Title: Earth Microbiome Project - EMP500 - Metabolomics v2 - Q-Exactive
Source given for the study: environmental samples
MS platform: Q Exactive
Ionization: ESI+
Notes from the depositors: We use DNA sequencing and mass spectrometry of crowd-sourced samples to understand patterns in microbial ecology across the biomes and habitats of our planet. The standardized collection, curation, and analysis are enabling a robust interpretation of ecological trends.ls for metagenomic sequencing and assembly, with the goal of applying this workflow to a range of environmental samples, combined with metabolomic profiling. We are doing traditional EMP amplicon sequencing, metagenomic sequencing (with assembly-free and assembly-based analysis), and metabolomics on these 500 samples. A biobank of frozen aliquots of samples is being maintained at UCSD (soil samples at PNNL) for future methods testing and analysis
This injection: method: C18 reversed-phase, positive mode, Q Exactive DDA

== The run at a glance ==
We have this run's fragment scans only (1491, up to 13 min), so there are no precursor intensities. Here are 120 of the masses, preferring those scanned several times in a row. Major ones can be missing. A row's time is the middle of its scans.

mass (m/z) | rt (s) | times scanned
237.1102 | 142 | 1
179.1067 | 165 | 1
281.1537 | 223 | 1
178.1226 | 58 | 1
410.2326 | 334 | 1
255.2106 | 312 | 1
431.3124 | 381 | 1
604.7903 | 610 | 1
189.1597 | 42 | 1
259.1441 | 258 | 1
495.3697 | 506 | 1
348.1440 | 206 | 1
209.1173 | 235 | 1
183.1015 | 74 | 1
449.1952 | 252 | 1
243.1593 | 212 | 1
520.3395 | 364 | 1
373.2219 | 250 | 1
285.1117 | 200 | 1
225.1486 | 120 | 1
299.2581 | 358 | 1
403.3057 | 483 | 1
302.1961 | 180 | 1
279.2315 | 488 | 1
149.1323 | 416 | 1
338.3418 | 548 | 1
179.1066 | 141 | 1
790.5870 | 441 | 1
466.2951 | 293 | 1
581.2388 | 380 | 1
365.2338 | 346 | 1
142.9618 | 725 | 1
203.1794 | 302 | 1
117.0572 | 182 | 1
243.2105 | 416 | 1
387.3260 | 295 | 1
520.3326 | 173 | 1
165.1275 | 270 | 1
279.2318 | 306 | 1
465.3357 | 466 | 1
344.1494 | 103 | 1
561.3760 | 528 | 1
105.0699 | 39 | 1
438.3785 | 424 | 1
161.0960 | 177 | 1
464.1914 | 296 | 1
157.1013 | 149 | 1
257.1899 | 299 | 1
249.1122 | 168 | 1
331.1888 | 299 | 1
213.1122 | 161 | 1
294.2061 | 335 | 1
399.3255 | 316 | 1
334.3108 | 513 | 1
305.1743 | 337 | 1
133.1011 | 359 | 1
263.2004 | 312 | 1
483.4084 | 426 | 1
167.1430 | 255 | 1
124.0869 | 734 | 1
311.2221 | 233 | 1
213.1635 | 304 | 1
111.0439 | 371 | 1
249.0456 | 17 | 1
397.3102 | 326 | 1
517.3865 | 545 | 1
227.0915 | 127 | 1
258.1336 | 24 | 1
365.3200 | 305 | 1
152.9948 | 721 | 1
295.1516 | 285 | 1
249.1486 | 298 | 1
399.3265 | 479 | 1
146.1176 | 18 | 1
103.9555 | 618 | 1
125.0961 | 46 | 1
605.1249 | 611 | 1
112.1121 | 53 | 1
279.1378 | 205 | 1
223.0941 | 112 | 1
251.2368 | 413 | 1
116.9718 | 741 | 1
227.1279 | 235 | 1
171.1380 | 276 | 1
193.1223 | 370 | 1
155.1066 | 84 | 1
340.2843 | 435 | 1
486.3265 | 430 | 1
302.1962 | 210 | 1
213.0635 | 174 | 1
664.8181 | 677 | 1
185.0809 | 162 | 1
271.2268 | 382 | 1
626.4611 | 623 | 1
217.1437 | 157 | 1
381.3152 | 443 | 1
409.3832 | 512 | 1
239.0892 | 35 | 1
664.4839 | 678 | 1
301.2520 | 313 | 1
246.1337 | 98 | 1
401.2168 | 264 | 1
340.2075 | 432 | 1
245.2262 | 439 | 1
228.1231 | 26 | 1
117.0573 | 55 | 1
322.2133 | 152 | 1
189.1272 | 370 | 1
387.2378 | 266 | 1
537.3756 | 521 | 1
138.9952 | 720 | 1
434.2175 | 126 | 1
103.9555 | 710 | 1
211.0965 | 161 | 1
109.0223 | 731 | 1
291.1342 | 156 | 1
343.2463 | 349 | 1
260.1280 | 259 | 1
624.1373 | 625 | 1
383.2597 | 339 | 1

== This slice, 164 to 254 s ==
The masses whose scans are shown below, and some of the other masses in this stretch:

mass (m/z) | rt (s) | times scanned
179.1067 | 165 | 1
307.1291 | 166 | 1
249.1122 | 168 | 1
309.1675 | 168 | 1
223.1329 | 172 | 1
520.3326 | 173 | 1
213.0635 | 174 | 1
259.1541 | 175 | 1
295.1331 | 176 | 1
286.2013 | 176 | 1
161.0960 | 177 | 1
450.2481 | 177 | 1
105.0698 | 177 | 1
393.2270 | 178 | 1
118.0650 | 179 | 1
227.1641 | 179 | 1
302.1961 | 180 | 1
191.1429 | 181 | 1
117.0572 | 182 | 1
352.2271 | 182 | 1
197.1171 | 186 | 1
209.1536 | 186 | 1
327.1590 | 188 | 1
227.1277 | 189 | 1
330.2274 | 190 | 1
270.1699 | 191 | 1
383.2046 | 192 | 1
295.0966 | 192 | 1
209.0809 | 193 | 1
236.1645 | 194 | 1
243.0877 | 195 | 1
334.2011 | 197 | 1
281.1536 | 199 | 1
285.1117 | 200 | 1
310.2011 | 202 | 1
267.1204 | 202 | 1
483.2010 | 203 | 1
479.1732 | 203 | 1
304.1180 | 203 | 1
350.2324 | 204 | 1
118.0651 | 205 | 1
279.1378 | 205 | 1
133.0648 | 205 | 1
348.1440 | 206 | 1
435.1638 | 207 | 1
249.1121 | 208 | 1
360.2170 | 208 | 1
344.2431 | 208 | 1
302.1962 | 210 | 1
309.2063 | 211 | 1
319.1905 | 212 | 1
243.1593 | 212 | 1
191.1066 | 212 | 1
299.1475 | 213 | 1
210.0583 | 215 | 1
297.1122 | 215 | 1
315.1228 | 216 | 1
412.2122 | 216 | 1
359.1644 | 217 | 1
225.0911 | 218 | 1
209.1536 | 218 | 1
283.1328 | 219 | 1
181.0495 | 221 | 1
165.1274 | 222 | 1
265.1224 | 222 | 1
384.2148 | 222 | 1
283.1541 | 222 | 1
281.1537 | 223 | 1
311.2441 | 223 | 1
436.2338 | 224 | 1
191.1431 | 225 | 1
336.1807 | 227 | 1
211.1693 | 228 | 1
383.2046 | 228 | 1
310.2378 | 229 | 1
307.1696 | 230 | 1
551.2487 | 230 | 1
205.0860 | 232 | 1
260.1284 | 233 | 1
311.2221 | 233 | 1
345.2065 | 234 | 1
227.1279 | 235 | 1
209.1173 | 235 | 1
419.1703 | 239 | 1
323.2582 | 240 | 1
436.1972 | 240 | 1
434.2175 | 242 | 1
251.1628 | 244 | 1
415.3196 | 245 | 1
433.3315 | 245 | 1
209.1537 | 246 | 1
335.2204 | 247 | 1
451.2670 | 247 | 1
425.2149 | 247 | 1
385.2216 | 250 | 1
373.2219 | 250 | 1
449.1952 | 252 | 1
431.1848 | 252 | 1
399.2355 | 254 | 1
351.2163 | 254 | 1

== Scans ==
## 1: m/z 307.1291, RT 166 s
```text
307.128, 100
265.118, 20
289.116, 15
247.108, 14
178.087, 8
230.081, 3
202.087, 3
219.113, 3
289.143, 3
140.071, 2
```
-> Neutral losses: C2H2O to 265.118, C2H4O2 to 247.108, C5H7NO3 to 178.087. Fragments: 265.118 C13H17N2O4+, 247.108 C13H15N2O3+, 230.081 C13H12NO3+, 219.113 C12H15N2O2+, 202.087 C12H12NO2+, 178.087 C10H12NO2+. Ion C15H19N2O5+, likely [M+H]+ of C15H18N2O5; structure open. (p = 0.87)

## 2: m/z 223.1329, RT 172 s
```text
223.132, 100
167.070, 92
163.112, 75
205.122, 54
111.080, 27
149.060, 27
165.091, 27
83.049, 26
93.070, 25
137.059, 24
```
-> Peaks explained: 167.070 C9H11O3+, 163.112 C11H15O+. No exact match. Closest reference: 2-(6-hydroxy-6-methyloctyl)-2H-furan-5-one, CCC(C)(O)CCCCCC1C=CC(=O)O1 ([M+H-H2O]+ 209.1536), shifted by +13.9793 (+O -H2). That gives C13H19O3+. The formula is firmer than the structure.

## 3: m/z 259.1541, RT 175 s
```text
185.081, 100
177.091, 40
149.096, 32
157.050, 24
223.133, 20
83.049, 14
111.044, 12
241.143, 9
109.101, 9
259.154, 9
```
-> Assigned ions: 185.081 C9H13O4+, 177.091 C11H13O2+, 157.050 C7H9O4+, 149.096 C10H13O+. Ion C13H23O5+, likely [M+H]+ of C13H22O5; structure open. (p = 0.85)

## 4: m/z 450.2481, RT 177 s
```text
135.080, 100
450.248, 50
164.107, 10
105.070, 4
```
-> Fragment formulas: 164.107 C10H14NO+, 135.080 C9H11O+, 105.070 C8H9+. Level 4: C24H35NO7 | [M+H]+.

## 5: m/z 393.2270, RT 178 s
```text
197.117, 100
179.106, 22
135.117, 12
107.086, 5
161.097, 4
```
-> Fragment formulas: 197.117 C11H17O3+, 179.106 C11H15O2+, 161.097 C11H13O+, 135.117 C10H15+, 107.086 C8H11+. The ion is C22H33O6+. (p = 1.00)

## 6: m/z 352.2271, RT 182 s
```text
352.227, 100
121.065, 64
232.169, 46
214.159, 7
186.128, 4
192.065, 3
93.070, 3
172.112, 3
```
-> Fragments: 232.169 C15H22NO+, 214.159 C15H20N+, 186.128 C13H16N+, 172.112 C12H14N+, 121.065 C8H9O+, 93.070 C7H9+. The ion is C23H30NO2+. (p = 0.98)

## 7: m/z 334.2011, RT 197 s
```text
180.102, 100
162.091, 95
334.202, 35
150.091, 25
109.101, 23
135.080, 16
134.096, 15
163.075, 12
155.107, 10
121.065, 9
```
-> Fragments: 180.102 C10H14NO2+, 162.091 C10H12NO+, 150.091 C9H12NO+, 135.080 C9H11O+, 134.096 C9H12N+, 109.101 C8H13+. The ion is C19H28NO4+. (p = 0.99)

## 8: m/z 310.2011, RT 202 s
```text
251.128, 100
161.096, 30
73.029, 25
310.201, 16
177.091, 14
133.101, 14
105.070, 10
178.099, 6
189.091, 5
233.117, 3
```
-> Neutral losses: C3H9N to 251.128. Ion C17H28NO4+, likely [M]+ of C17H28NO4; structure open. (p = 0.89)

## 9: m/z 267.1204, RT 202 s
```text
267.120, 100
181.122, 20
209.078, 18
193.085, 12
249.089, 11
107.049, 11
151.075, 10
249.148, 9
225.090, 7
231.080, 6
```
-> Assigned product ions: 209.078 C9H14NaO4+, 193.085 C11H13O3+, 181.122 C11H17O2+, 107.049 C7H7O+. Tentative composition C12H20NaO5+. (p = 0.55)

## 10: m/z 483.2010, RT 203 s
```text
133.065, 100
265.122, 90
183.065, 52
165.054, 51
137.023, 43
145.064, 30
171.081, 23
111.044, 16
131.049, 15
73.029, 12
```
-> Fragment formulas: 265.122 C18H17O2+, 183.065 C9H11O4+, 133.065 C9H9O+. Level 4: C27H31O8+.

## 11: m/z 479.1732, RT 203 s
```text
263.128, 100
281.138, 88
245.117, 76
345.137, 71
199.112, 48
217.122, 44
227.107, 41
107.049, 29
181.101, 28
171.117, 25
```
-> Tentative formulas, best first: C24H31O8S+, score 0.82. The first would be C24H30O8S as [M+H]+. Assuming C24H31O8S+: assigned product ions: 345.137 C16H25O6S+, 281.138 C15H21O5+, 263.128 C15H19O4+, 245.117 C15H17O3+. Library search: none.

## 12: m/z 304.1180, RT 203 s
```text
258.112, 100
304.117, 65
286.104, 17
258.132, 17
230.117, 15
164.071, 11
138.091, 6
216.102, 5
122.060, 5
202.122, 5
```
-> Neutral losses: CH2O2 to 258.112, C2H2O3 to 230.117. Fragment formulas: 258.112 C15H16NO3+, 230.117 C14H16NO2+. Ion C16H18NO5+, likely [M+H]+ of C16H17NO5; structure open. (p = 0.70)

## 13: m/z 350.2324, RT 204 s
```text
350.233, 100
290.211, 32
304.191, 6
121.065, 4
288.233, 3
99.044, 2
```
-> Assigned ions: 304.191 C18H26NO3+, 290.211 C18H28NO2+, 288.233 C19H30NO+, 121.065 C8H9O+, 99.044 C5H7O2+. The ion is C20H32NO4+. (p = 0.99)

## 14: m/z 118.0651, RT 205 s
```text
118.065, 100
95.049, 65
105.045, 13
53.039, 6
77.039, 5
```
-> Fragments: 77.039 C6H5+, 53.039 C4H5+. Tentative composition C8H8N+.

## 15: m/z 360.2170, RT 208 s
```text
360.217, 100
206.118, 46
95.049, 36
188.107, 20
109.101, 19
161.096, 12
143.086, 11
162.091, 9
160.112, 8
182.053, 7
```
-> Fragment formulas: 206.118 C12H16NO2+, 188.107 C12H14NO+, 95.049 C6H7O+. The ion is C21H30NO4+. (p = 0.99)

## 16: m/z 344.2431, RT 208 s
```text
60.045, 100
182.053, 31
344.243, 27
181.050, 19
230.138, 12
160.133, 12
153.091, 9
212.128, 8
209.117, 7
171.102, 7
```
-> Assigned product ions: 181.050 C9H9O4+, 60.045 C2H6NO+. Tentative composition C18H34NO5+. (p = 0.54)

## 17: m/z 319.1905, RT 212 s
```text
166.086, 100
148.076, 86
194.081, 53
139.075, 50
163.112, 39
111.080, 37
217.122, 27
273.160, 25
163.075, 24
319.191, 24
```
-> The ion is C19H27O4+. This scan alone may not settle the call. (p = 0.92)

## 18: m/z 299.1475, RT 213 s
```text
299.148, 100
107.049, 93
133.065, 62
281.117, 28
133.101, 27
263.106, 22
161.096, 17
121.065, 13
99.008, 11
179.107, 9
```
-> Fragments with one fitting formula: 133.101 C10H13+, 121.065 C8H9O+, 107.049 C7H7O+, 99.008 C4H3O3+. No confident formula. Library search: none.

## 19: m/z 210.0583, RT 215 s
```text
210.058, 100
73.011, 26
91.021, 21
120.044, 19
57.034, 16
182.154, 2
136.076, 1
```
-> Fragment formulas: 91.021 C3H7OS+, 73.011 C3H5S+. [M+H]+ of C10H11NO2S; a weak lead is Aerugine, OCC1CSC(c2ccccc2O)=N1 or something close to it. (p = 0.52). Likely class: Phenols.
Structure candidates for C10H11NO2S [M+H]+, most likely first:
- 0.45 Aerugine, OCC1CSC(c2ccccc2O)=N1
- 0.55 none of these

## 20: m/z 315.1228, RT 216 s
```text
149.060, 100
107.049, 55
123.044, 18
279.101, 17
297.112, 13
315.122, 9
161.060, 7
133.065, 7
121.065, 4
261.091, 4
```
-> Neutral losses: H2O to 297.112, 2 H2O to 279.101. Peaks explained: 279.101 C18H15O3+, 149.060 C9H9O2+, 123.044 C7H7O2+, 107.049 C7H7O+. Ion C18H19O5+, likely [M+H]+ of C18H18O5; structure open. (p = 0.99). Likely class: Furanoid lignans.
Structure candidates for C18H18O5 [M+H]+, most likely first:
- 0.23 4-Hydroxyenterolactone, O=C1OCC(Cc2cccc(O)c2)C1Cc1ccc(O)c(O)c1
- 0.20 4'-Hydroxyenterolactone, O=C1OCC(Cc2ccc(O)c(O)c2)C1Cc1cccc(O)c1
- 0.06 5-Hydroxyenterolactone, O=C1OCC(Cc2cccc(O)c2)C1Cc1cc(O)cc(O)c1
- 0.05 2'-Hydroxyenterolactone, O=C1OCC(Cc2cccc(O)c2O)C1Cc1cccc(O)c1
- 0.46 none of these

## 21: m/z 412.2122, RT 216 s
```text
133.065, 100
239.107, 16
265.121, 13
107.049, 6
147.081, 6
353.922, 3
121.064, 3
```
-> Peaks explained: 239.107 C16H15O2+, 133.065 C9H9O+. Tentative composition C24H30NO5+. (p = 0.66)

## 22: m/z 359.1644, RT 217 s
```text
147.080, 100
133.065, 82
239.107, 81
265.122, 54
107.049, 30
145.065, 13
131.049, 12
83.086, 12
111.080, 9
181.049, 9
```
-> Assigned product ions: 239.107 C16H15O2+, 147.080 C10H11O+, 133.065 C9H9O+. Tentative composition C24H23O3+. (p = 0.62)

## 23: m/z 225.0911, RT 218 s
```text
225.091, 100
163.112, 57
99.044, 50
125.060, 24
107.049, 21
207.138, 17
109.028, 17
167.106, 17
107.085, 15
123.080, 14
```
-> Tentative composition C15H13O2+.

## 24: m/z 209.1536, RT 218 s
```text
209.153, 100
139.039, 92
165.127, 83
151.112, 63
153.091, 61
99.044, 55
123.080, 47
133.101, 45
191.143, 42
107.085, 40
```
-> Neutral losses: H2O to 191.143, C4H8 to 153.091. Peaks explained: 165.127 C11H17O+, 153.091 C9H13O2+, 151.112 C10H15O+, 133.101 C10H13+, 123.080 C8H11O+, 99.044 C5H7O2+. Ion C13H21O2+, likely [M+H]+ of C13H20O2; structure open. (p = 0.85).
Structure candidates for C13H20O2 [M+H]+, most likely first:
- 0.27 CC(=O)C=CC12OC1(C)CCCC2(C)C
- 0.07 CC(=O)C=CC1C(C)=CC(O)CC1(C)C
- 0.03 CC1=C(C=CC(C)O)C(C)(C)CCC1=O
- 0.63 none of these

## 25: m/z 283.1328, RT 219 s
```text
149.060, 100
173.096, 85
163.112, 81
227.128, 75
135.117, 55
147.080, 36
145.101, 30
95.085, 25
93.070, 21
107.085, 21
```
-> The ion is C18H19O3+. This ion alone may not settle the call. (p = 0.96)

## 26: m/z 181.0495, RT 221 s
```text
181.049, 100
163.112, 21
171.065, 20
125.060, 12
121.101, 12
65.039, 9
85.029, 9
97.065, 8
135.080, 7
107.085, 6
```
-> Fragment formulas: 125.060 C7H9O2+, 85.029 C4H5O2+, 65.039 C5H5+. The ion is C9H9O4+. (p = 1.00)

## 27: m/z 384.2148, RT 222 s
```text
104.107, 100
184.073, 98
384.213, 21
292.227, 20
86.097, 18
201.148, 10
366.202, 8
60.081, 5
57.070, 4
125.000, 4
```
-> Assigned product ions: 201.148 C11H21O3+, 184.073 C5H15NO4P+, 104.107 C5H14NO+, 86.097 C5H12N+. Tentatively the lipid LPC 8:0 (C16H34NO7P, [M+H]+). (p = 0.61)

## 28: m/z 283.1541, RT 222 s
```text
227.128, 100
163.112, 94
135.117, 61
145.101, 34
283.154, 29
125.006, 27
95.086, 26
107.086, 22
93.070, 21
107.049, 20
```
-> Fragments: 227.128 C12H19O4+, 163.112 C11H15O+. Ion C15H23O5+, likely [M+H]+ of C15H22O5; structure open. (p = 0.80)

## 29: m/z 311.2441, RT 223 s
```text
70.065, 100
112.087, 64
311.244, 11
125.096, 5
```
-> Tentative composition C16H31N4O2+. This ion alone may not settle the call. (p = 0.67)

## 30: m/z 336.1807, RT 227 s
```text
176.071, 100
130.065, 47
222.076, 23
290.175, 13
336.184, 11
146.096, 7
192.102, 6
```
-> Assigned product ions: 176.071 C10H10NO2+, 130.065 C9H8N+. Ion C18H26NO5+, likely [M+H]+ of C18H25NO5; structure open. (p = 0.99). Likely class: Carboxylic acids and derivatives.
Structure candidates for C18H25NO5 [M+H]+, most likely first:
- 0.17 CCCCCC(=O)CC(NC(Cc1ccccc1)C(=O)O)C(=O)O (in silico)
- 0.83 none of these

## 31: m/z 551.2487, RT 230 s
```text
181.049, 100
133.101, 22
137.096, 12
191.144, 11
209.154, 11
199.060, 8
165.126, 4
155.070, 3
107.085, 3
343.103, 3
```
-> Assigned ions: 209.154 C13H21O2+, 199.060 C9H11O5+, 191.144 C13H19O+, 181.049 C9H9O4+, 137.096 C9H13O+, 133.101 C10H13+. Ion C28H39O11+, likely [M+H]+ of C28H38O11; structure open. (p = 0.95). Likely class: Tannins.
Structure candidates for C28H38O11 [M+H]+, most likely first:
- 0.22 COc1cc(C(=O)OCC2OC(OC(C)C=CC3C(C)=CC(=O)CC3(C)C)C(O)C(O)C2O)cc(OC)c1O (in silico)
- 0.78 none of these

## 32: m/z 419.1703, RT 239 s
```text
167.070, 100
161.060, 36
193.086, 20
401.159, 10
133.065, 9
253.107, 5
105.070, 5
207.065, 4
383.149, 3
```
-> Fragments: 401.159 C22H25O7+, 193.086 C11H13O3+, 167.070 C9H11O3+, 161.060 C10H9O2+. Ion C22H27O8+, likely [M+H]+ of C22H26O8; structure open. (p = 0.96). Likely class: Furanoid lignans.
Structure candidates for C22H26O8 [M+H]+, most likely first:
- 0.11 3,4-bis[(4-hydroxy-3,5-dimethoxyphenyl)methyl]oxolan-2-one, COc1cc(CC2COC(=O)C2Cc2cc(OC)c(O)c(OC)c2)cc(OC)c1O (in silico)
- 0.89 none of these

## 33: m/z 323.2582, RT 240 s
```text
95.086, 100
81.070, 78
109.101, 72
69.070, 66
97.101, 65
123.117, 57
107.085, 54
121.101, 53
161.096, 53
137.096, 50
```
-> Assigned ions: 109.101 C8H13+, 95.086 C7H11+, 81.070 C6H9+, 69.070 C5H9+. Level 3: related to FA 20:4, with +H2O (+18.0106 Da). That gives C20H35O3+. Probably water added: a hydrated form, or a less dehydrated ion of the same compound; the site is not known. The link is tentative.

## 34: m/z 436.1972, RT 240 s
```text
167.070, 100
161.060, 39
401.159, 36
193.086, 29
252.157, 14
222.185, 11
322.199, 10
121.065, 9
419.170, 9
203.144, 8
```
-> Elutes with scan 32, and together they fit one molecule, C22H26O8, as [M+H]+ there and [M+NH4]+ here. From this scan alone: Neutral losses: H2O + NH3 to 401.159. Fragments with one fitting formula: 167.070 C9H11O3+, 121.065 C8H9O+. No confident formula. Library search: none.

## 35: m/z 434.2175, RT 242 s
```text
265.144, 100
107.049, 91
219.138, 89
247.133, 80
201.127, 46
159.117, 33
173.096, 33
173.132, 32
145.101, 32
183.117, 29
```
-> Fragment formulas: 265.144 C15H21O4+, 247.133 C15H19O3+, 219.138 C14H19O2+, 201.127 C14H17O+, 159.117 C12H15+, 107.049 C7H7O+. Ion C23H32NO7+, likely [M+NH4]+ of C23H28O7; structure open. (p = 0.98) Likely class: Prenol lipids.

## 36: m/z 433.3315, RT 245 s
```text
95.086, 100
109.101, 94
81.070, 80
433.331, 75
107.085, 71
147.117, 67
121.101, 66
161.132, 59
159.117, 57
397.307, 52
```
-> Assigned ions: 109.101 C8H13+, 107.085 C8H11+, 95.086 C7H11+, 81.070 C6H9+. Level 3: related to the [M+H-H2O]+ ion of cholestan-6-oxo-3,5-diol (LMST01010126), CC(C)CCCC(C)C1CCC2C3CC(=O)C4(O)CC(O)CCC4(C)C3CCC12C, with +O2 (+31.9898 Da). That gives C27H45O4+. The formula is firmer than the structure.

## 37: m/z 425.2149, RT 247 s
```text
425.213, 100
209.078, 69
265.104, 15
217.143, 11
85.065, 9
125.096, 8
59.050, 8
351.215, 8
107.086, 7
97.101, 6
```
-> Assigned product ions: 265.104 C12H18NaO5+, 217.143 C11H21O4+, 209.078 C9H14NaO4+. Ion C20H34NaO8+, likely [M+Na]+ of C20H34O8; structure open. (p = 0.90)

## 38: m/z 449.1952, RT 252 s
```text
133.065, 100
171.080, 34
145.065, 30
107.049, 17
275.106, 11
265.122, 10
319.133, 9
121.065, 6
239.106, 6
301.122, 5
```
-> Assigned product ions: 171.080 C12H11O+, 133.065 C9H9O+. The ion is C27H29O6+. (p = 0.98)

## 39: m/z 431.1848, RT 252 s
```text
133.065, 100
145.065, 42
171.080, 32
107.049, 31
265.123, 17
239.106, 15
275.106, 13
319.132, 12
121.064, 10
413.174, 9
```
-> Assigned product ions: 265.123 C18H17O2+, 239.106 C16H15O2+, 171.080 C12H11O+, 145.065 C10H9O+, 133.065 C9H9O+, 107.049 C7H7O+. The ion is C27H27O5+. (p = 0.94)

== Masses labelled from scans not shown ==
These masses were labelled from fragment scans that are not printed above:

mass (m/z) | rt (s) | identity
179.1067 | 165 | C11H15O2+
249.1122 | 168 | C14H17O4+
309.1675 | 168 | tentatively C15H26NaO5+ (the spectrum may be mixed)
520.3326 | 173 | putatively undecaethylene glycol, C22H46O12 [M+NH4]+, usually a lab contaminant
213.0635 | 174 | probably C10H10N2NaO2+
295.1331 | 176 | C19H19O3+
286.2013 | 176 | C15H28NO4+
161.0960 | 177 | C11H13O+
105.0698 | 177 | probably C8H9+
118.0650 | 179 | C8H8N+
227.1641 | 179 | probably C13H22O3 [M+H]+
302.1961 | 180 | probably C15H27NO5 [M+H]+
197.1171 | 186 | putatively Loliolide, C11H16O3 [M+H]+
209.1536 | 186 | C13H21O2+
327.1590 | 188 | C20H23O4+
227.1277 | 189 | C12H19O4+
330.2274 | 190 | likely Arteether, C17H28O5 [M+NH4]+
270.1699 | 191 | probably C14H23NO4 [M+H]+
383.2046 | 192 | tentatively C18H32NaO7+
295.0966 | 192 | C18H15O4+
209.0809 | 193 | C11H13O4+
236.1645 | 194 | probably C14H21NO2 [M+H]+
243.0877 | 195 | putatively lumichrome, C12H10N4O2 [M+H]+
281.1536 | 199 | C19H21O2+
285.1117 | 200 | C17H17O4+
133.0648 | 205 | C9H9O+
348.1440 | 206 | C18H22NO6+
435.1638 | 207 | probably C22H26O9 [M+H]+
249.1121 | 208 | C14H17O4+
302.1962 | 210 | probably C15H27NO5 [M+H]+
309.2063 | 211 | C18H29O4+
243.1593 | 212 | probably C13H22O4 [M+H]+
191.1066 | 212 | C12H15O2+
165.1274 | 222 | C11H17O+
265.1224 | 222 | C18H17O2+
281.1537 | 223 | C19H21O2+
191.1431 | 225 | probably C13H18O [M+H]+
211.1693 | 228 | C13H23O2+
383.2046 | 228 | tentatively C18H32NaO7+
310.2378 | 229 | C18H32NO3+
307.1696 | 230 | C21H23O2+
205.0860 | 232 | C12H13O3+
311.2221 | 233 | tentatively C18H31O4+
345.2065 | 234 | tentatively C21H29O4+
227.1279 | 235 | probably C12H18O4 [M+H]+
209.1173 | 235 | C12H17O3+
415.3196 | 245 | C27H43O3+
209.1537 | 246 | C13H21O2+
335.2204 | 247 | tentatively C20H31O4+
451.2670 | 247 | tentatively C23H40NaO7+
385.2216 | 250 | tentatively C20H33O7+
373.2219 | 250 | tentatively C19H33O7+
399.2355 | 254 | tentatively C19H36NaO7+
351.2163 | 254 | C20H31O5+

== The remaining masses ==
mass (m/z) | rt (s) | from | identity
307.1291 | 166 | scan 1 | probably C15H18N2O5 [M+H]+
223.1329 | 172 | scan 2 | C13H19O3+
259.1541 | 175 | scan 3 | probably C13H22O5 [M+H]+
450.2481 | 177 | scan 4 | probably C24H35NO7 [M+H]+
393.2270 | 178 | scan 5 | C22H33O6+
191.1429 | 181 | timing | probably [M+H-2H2O]+ of the molecule that gives 227.1641 (C13H22O3)
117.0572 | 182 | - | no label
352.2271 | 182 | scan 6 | C23H30NO2+
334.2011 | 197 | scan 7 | C19H28NO4+
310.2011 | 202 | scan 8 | probably C17H28NO4 [M]+
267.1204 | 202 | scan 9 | tentatively C12H20NaO5+
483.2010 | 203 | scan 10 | C27H31O8+
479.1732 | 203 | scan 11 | no label
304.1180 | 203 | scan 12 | probably C16H17NO5 [M+H]+
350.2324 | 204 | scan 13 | C20H32NO4+
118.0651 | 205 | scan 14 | tentatively C8H8N+
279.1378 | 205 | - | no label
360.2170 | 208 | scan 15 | C21H30NO4+
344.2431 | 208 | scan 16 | tentatively C18H34NO5+
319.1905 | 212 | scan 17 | probably C19H27O4+
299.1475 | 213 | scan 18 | no label
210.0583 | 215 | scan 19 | tentatively Aerugine or an isomer, C10H11NO2S [M+H]+
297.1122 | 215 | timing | probably [M+H-H2O]+ of the molecule that gives 315.1228 (C18H18O5)
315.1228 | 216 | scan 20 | probably C18H18O5 [M+H]+
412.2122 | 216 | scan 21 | tentatively C24H30NO5+
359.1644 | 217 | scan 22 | tentatively C24H23O3+
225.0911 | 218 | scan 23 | tentatively C15H13O2+
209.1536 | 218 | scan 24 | probably C13H20O2 [M+H]+
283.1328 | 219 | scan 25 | probably C18H19O3+
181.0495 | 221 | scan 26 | C9H9O4+
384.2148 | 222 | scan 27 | tentatively LPC 8:0, C16H34NO7P [M+H]+
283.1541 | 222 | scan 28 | probably C15H22O5 [M+H]+
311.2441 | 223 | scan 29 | tentatively C16H31N4O2+
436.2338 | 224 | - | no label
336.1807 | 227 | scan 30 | probably C18H25NO5 [M+H]+
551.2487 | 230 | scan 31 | probably C28H38O11 [M+H]+
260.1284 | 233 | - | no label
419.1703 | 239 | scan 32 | probably C22H26O8 [M+H]+
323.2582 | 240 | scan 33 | C20H35O3+
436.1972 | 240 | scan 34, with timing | probably [M+NH4]+ of the molecule that gives 419.1703 (C22H26O8)
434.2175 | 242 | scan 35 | probably C23H28O7 [M+NH4]+
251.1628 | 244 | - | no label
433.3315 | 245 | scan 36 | C27H45O4+
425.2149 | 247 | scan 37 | probably C20H34O8 [M+Na]+
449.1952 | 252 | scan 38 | C27H29O6+
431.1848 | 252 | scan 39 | C27H27O5+

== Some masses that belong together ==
- At 179 s, 2 masses probably come from one molecule, C13H22O3: 227.1641 [M+H]+ and 191.1429 [M+H-2H2O]+.
- At 216 s, 2 masses probably come from one molecule, C18H18O5: 315.1228 [M+H]+ and 297.1122 [M+H-H2O]+.
- At 239 s, 2 masses probably come from one molecule, C22H26O8: 419.1703 [M+H]+ and 436.1972 [M+NH4]+.